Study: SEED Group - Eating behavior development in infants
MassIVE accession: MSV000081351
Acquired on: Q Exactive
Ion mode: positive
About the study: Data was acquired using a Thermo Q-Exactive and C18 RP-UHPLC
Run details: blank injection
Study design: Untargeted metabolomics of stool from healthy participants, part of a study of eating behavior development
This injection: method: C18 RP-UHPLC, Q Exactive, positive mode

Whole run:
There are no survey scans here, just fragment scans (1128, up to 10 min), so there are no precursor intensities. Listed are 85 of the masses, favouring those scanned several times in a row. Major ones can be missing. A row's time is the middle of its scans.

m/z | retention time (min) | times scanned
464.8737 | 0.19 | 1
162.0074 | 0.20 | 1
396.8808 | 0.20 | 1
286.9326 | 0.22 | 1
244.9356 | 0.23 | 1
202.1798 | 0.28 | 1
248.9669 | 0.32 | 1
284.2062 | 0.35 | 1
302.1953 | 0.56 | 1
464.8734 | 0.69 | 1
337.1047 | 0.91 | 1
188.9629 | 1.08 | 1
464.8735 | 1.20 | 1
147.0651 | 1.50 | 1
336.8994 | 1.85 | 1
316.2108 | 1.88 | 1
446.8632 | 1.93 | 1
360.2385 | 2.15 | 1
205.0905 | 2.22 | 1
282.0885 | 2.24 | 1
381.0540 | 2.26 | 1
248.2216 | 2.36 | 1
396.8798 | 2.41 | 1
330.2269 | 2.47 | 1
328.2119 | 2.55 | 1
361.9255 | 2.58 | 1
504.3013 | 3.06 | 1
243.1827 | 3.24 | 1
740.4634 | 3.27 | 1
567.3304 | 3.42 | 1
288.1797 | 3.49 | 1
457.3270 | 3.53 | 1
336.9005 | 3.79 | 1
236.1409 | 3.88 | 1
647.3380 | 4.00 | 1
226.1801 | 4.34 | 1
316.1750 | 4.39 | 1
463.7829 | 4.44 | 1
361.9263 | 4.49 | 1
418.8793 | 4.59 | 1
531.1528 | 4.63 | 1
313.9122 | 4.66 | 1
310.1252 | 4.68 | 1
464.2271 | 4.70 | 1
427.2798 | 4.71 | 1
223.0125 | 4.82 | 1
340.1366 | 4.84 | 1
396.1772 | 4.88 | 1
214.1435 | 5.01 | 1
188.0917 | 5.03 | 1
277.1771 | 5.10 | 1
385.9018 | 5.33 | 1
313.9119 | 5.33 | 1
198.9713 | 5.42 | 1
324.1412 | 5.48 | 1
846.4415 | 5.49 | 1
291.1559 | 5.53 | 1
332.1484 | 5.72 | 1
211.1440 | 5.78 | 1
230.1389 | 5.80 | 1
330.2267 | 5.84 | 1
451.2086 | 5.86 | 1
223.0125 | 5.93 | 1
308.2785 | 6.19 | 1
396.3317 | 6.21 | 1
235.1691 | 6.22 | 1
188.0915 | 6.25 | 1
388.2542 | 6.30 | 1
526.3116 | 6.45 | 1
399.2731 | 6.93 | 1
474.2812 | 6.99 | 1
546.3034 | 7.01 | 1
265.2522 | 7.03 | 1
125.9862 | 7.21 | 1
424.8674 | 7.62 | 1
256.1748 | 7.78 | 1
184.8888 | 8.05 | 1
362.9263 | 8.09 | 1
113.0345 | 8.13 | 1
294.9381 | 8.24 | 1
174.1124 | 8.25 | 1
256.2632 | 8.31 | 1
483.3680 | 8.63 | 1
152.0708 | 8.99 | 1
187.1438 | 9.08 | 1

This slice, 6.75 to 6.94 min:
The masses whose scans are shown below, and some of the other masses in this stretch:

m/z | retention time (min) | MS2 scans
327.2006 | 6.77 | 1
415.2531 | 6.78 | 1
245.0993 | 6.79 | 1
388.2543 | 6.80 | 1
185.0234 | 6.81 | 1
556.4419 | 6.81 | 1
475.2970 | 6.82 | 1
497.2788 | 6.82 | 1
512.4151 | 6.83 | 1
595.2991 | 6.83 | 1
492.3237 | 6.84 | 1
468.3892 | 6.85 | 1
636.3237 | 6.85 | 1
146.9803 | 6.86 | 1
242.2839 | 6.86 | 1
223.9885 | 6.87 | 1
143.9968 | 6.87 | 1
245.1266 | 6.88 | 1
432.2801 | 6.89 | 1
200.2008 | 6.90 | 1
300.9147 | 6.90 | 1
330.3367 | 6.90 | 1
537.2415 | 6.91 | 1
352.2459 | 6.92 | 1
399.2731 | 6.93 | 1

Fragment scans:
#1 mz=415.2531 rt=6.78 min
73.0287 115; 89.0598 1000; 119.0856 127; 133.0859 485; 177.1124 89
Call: Likely Nonaethylene glycol, OCCOCCOCCOCCOCCOCCOCCOCCOCCO (C18H38O10, [M+H]+). Confidence 0.88. Likely class: Organooxygen compounds.
Candidates for C18H38O10 [M+H]+, with the chance of each: Nonaethylene glycol, OCCOCCOCCOCCOCCOCCOCCOCCOCCO (0.88) | other (0.12)
Annotated peaks: 73.0287 = C3H5O2+ | 89.0598 = C4H9O2+ from *CCOCCO | 119.0856 = C9H11+ | 133.0859 = C6H13O3+ from *CCOCCOCCO | 177.1124 = C8H17O4+ from *CCOCCOCCOCCO

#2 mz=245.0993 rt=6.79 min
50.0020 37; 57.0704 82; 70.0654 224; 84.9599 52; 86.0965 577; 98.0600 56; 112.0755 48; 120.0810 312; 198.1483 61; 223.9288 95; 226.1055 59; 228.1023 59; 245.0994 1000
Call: By mass alone: 120.0810 C8H10N+, 98.0600 C5H8NO+, 86.0965 C5H12N+, 70.0654 C4H8N+, 57.0704 C4H9+. Commonly read as 120.0810 (phenylalanine immonium), 86.0965 (leucine or isoleucine immonium), 70.0654 (proline immonium), though other structures fit.

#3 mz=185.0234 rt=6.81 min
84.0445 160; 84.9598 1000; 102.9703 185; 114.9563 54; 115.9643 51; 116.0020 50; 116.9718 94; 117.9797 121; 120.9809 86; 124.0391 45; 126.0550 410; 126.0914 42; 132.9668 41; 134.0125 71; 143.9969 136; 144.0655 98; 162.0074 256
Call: Reads as calcium adduct ion (CaC5H9N2O3+). Confidence 0.68.

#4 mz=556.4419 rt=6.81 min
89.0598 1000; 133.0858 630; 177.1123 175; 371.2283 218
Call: Likely Octaethylene glycol monododecyl ether, CCCCCCCCCCCCOCCOCCOCCOCCOCCOCCOCCOCCO or a close isomer (C28H58O9, [M+NH4]+). Confidence 0.74. Likely class: Organooxygen compounds.
Annotated peaks: 89.0598 = C4H9O2+ | 133.0858 = C6H13O3+ | 177.1123 = C8H17O4+ | 371.2283 = C16H35O9+

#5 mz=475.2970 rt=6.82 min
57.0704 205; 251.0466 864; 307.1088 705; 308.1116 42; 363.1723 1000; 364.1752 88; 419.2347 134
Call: Ion C28H44O4P+, likely [M+H]+ of C28H43O4P; structure open. Confidence 0.90. Likely class: Organic phosphoric acids and derivatives.
Annotated peaks: 57.0704 = C4H9+ | 251.0466 = C12H12O4P+ | 307.1088 = C16H20O4P+ | 363.1723 = C20H28O4P+ | 419.2347 = C24H36O4P+ (C4H8 lost)

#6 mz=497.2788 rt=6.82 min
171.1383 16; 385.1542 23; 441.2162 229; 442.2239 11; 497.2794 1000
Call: Elutes with scan 5, and the two masses fit one molecule, C28H43O4P, as [M+H]+ there and [M+Na]+ here. [M+Na]+ of C28H43O4P; best candidate, uncertain: bis(2,4-ditert-butylphenyl) hydrogen phosphate, CC(C)(C)c1ccc(OP(=O)(O)Oc2ccc(C(C)(C)C)cc2C(C)(C)C)c(C(C)(C)C)c1. Confidence 0.50. Likely class: Organic phosphoric acids and derivatives. Another ion of the same compound would help confirm this.
Annotated peaks: 385.1542 = C20H27NaO4P+ | 441.2162 = C24H35NaO4P+ (C4H8 lost) | 497.2794 = precursor

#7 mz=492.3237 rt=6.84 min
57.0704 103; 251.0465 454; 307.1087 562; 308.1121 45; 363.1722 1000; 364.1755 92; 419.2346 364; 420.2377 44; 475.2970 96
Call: Appears at about the same time as scan 6, and the two masses fit one molecule, C28H43O4P, as [M+Na]+ there and [M+NH4]+ here. [M+NH4]+ of C28H43O4P; best candidate, uncertain: bis(2,4-ditert-butylphenyl) hydrogen phosphate, CC(C)(C)c1ccc(OP(=O)(O)Oc2ccc(C(C)(C)C)cc2C(C)(C)C)c(C(C)(C)C)c1. Confidence 0.64. Likely class: Organic phosphoric acids and derivatives.
Candidates for C28H43O4P [M+NH4]+, with the chance of each: bis(2,4-ditert-butylphenyl) hydrogen phosphate, CC(C)(C)c1ccc(OP(=O)(O)Oc2ccc(C(C)(C)C)cc2C(C)(C)C)c(C(C)(C)C)c1 (0.64) | bis(2,6-ditert-butylphenyl) hydrogen phosphate, CC(C)(C)c1cccc(C(C)(C)C)c1OP(=O)(O)Oc1c(C(C)(C)C)cccc1C(C)(C)C (0.04) | bis(3,5-ditert-butylphenyl) hydrogen phosphate, CC(C)(C)c1cc(OP(=O)(O)Oc2cc(C(C)(C)C)cc(C(C)(C)C)c2)cc(C(C)(C)C)c1 (0.03) | other (0.29)
Annotated peaks: 57.0704 = C4H9+ | 251.0465 = C12H12O4P+ | 307.1087 = C16H20O4P+ | 363.1722 = C20H28O4P+ | 419.2346 = C24H36O4P+ (C4H11N lost) | 475.2970 = C28H44O4P+ (NH3 lost)

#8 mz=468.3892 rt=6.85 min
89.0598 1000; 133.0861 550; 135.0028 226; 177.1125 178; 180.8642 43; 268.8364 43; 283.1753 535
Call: Ion C24H54NO7+, likely [M+NH4]+ of C24H50O7; structure open. Confidence 0.88. Likely class: Organooxygen compounds.
Candidates for C24H50O7 [M+NH4]+, with the chance of each: Hexaethylene glycol monododecyl ether, CCCCCCCCCCCCOCCOCCOCCOCCOCCOCCO (0.15) | CCCCCCCCCCC(C)OCCOCCOCCOCCOCCOCCO (in silico) (0.05) | CCCCCCCC(CCCC)OCCOCCOCCOCCOCCOCCO (0.04) | other (0.76)
Annotated peaks: 283.1753 = C12H27O7+

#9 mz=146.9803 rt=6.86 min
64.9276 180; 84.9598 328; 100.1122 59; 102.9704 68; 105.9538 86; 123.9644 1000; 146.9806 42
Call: Reads as inorganic or metal-containing ion. Confidence 0.80.

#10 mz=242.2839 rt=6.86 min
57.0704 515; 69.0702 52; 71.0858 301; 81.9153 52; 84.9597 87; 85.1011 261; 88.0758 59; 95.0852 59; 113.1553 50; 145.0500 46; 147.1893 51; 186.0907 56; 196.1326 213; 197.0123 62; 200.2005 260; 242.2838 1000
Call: The ion is C16H36N+. Confidence 0.98. Likely class: Organonitrogen compounds. This scan alone may not settle the call.
Annotated peaks: 57.0704 = C4H9+ | 69.0702 = C5H9+ | 71.0858 = C5H11+ | 85.1011 = C6H13+ | 242.2838 = precursor

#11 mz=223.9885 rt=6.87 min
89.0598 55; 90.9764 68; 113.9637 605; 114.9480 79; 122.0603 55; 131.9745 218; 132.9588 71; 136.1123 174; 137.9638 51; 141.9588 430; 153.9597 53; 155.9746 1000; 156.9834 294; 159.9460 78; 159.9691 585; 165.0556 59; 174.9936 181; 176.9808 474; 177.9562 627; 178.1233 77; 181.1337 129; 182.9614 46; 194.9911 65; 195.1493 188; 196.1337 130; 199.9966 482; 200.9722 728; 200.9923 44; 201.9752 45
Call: Reads as inorganic or metal-containing ion. Confidence 0.80.

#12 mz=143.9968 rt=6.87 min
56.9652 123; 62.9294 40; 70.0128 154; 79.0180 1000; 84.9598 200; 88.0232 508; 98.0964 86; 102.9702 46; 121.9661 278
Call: Reads as inorganic or metal-containing ion. This scan alone may not settle the call. Confidence 0.78.

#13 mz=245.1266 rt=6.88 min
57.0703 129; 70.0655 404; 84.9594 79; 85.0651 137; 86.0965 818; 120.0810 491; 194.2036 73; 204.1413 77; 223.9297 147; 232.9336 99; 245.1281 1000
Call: By mass alone: 120.0810 C8H10N+, 86.0965 C5H12N+, 85.0651 C5H9O+, 70.0655 C4H8N+, 57.0703 C4H9+. Commonly read as 120.0810 (phenylalanine immonium), 86.0965 (leucine or isoleucine immonium), 70.0655 (proline immonium), though other structures fit.

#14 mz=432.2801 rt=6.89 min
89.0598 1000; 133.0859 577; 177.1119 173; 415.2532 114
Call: Likely Nonaethylene glycol, OCCOCCOCCOCCOCCOCCOCCOCCOCCO (C18H38O10, [M+NH4]+). Confidence 0.88. Likely class: Organooxygen compounds.
Candidates for C18H38O10 [M+NH4]+, with the chance of each: Nonaethylene glycol, OCCOCCOCCOCCOCCOCCOCCOCCOCCO (0.88) | other (0.12)
Annotated peaks: 89.0598 = C4H9O2+ from *CCOCCO | 133.0859 = C6H13O3+ from *CCOCCOCCO | 177.1119 = C8H17O4+ from *CCOCCOCCOCCO | 415.2532 = C18H39O10+ (NH3 lost)

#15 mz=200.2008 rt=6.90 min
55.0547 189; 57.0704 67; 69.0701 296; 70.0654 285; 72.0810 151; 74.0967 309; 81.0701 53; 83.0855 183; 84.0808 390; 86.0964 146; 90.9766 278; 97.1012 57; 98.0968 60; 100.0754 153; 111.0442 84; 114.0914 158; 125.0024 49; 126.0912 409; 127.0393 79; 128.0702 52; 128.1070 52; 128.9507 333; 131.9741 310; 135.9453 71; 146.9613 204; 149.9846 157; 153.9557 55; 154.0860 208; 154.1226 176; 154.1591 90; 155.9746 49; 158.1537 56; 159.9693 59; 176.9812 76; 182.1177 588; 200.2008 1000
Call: Tentative composition C12H26NO+.

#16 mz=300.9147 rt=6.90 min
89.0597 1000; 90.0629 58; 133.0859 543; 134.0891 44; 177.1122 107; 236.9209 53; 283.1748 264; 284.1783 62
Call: Reads as inorganic or metal-containing ion. This scan alone may not settle the call. Confidence 0.78.

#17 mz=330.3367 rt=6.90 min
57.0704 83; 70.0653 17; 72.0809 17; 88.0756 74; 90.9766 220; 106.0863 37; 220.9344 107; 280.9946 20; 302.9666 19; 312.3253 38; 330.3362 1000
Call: The ion is C20H44NO2+.

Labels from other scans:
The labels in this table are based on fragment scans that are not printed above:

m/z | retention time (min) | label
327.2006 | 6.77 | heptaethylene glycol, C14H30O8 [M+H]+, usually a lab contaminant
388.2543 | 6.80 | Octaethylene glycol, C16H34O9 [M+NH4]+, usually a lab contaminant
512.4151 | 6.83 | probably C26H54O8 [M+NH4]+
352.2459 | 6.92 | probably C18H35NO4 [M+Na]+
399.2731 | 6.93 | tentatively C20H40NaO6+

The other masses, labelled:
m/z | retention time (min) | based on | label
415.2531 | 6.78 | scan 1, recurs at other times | likely Nonaethylene glycol, C18H38O10 [M+H]+, usually a lab contaminant (perhaps background, or a peak's tail)
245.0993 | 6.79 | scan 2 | unknown
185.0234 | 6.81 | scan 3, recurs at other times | probably a calcium adduct ion (perhaps background, or a peak's tail)
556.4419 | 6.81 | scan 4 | likely Octaethylene glycol monododecyl ether or an isomer, C28H58O9 [M+NH4]+, usually a lab contaminant
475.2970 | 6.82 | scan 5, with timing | probably [M+H]+ of the molecule that gives 492.3237 (C28H43O4P), usually a lab contaminant
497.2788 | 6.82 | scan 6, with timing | probably [M+Na]+ of the molecule that gives 492.3237 (C28H43O4P), usually a lab contaminant
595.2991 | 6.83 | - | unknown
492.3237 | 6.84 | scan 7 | tentatively bis(2,4-ditert-butylphenyl) hydrogen phosphate, C28H43O4P [M+NH4]+, usually a lab contaminant
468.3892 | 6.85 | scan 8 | probably C24H50O7 [M+NH4]+
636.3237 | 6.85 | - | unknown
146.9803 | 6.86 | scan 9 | probably an inorganic or metal-containing ion
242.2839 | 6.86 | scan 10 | probably C16H36N+
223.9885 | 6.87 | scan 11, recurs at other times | probably an inorganic or metal-containing ion (perhaps background, or a peak's tail)
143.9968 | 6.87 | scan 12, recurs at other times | probably an inorganic or metal-containing ion (perhaps background, or a peak's tail)
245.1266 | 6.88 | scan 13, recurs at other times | unknown (perhaps background, or a peak's tail)
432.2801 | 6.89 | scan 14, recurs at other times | likely Nonaethylene glycol, C18H38O10 [M+NH4]+, usually a lab contaminant (perhaps background, or a peak's tail)
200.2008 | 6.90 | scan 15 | tentatively C12H26NO+
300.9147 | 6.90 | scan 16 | probably an inorganic or metal-containing ion
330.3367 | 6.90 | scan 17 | probably C20H44NO2+
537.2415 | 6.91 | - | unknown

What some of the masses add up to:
- At 6.84 min, 3 masses probably come from one molecule, tentatively bis(2,4-ditert-butylphenyl) hydrogen phosphate (C28H43O4P), usually a lab contaminant: 492.3237 [M+NH4]+, 475.2970 [M+H]+ and 497.2788 [M+Na]+.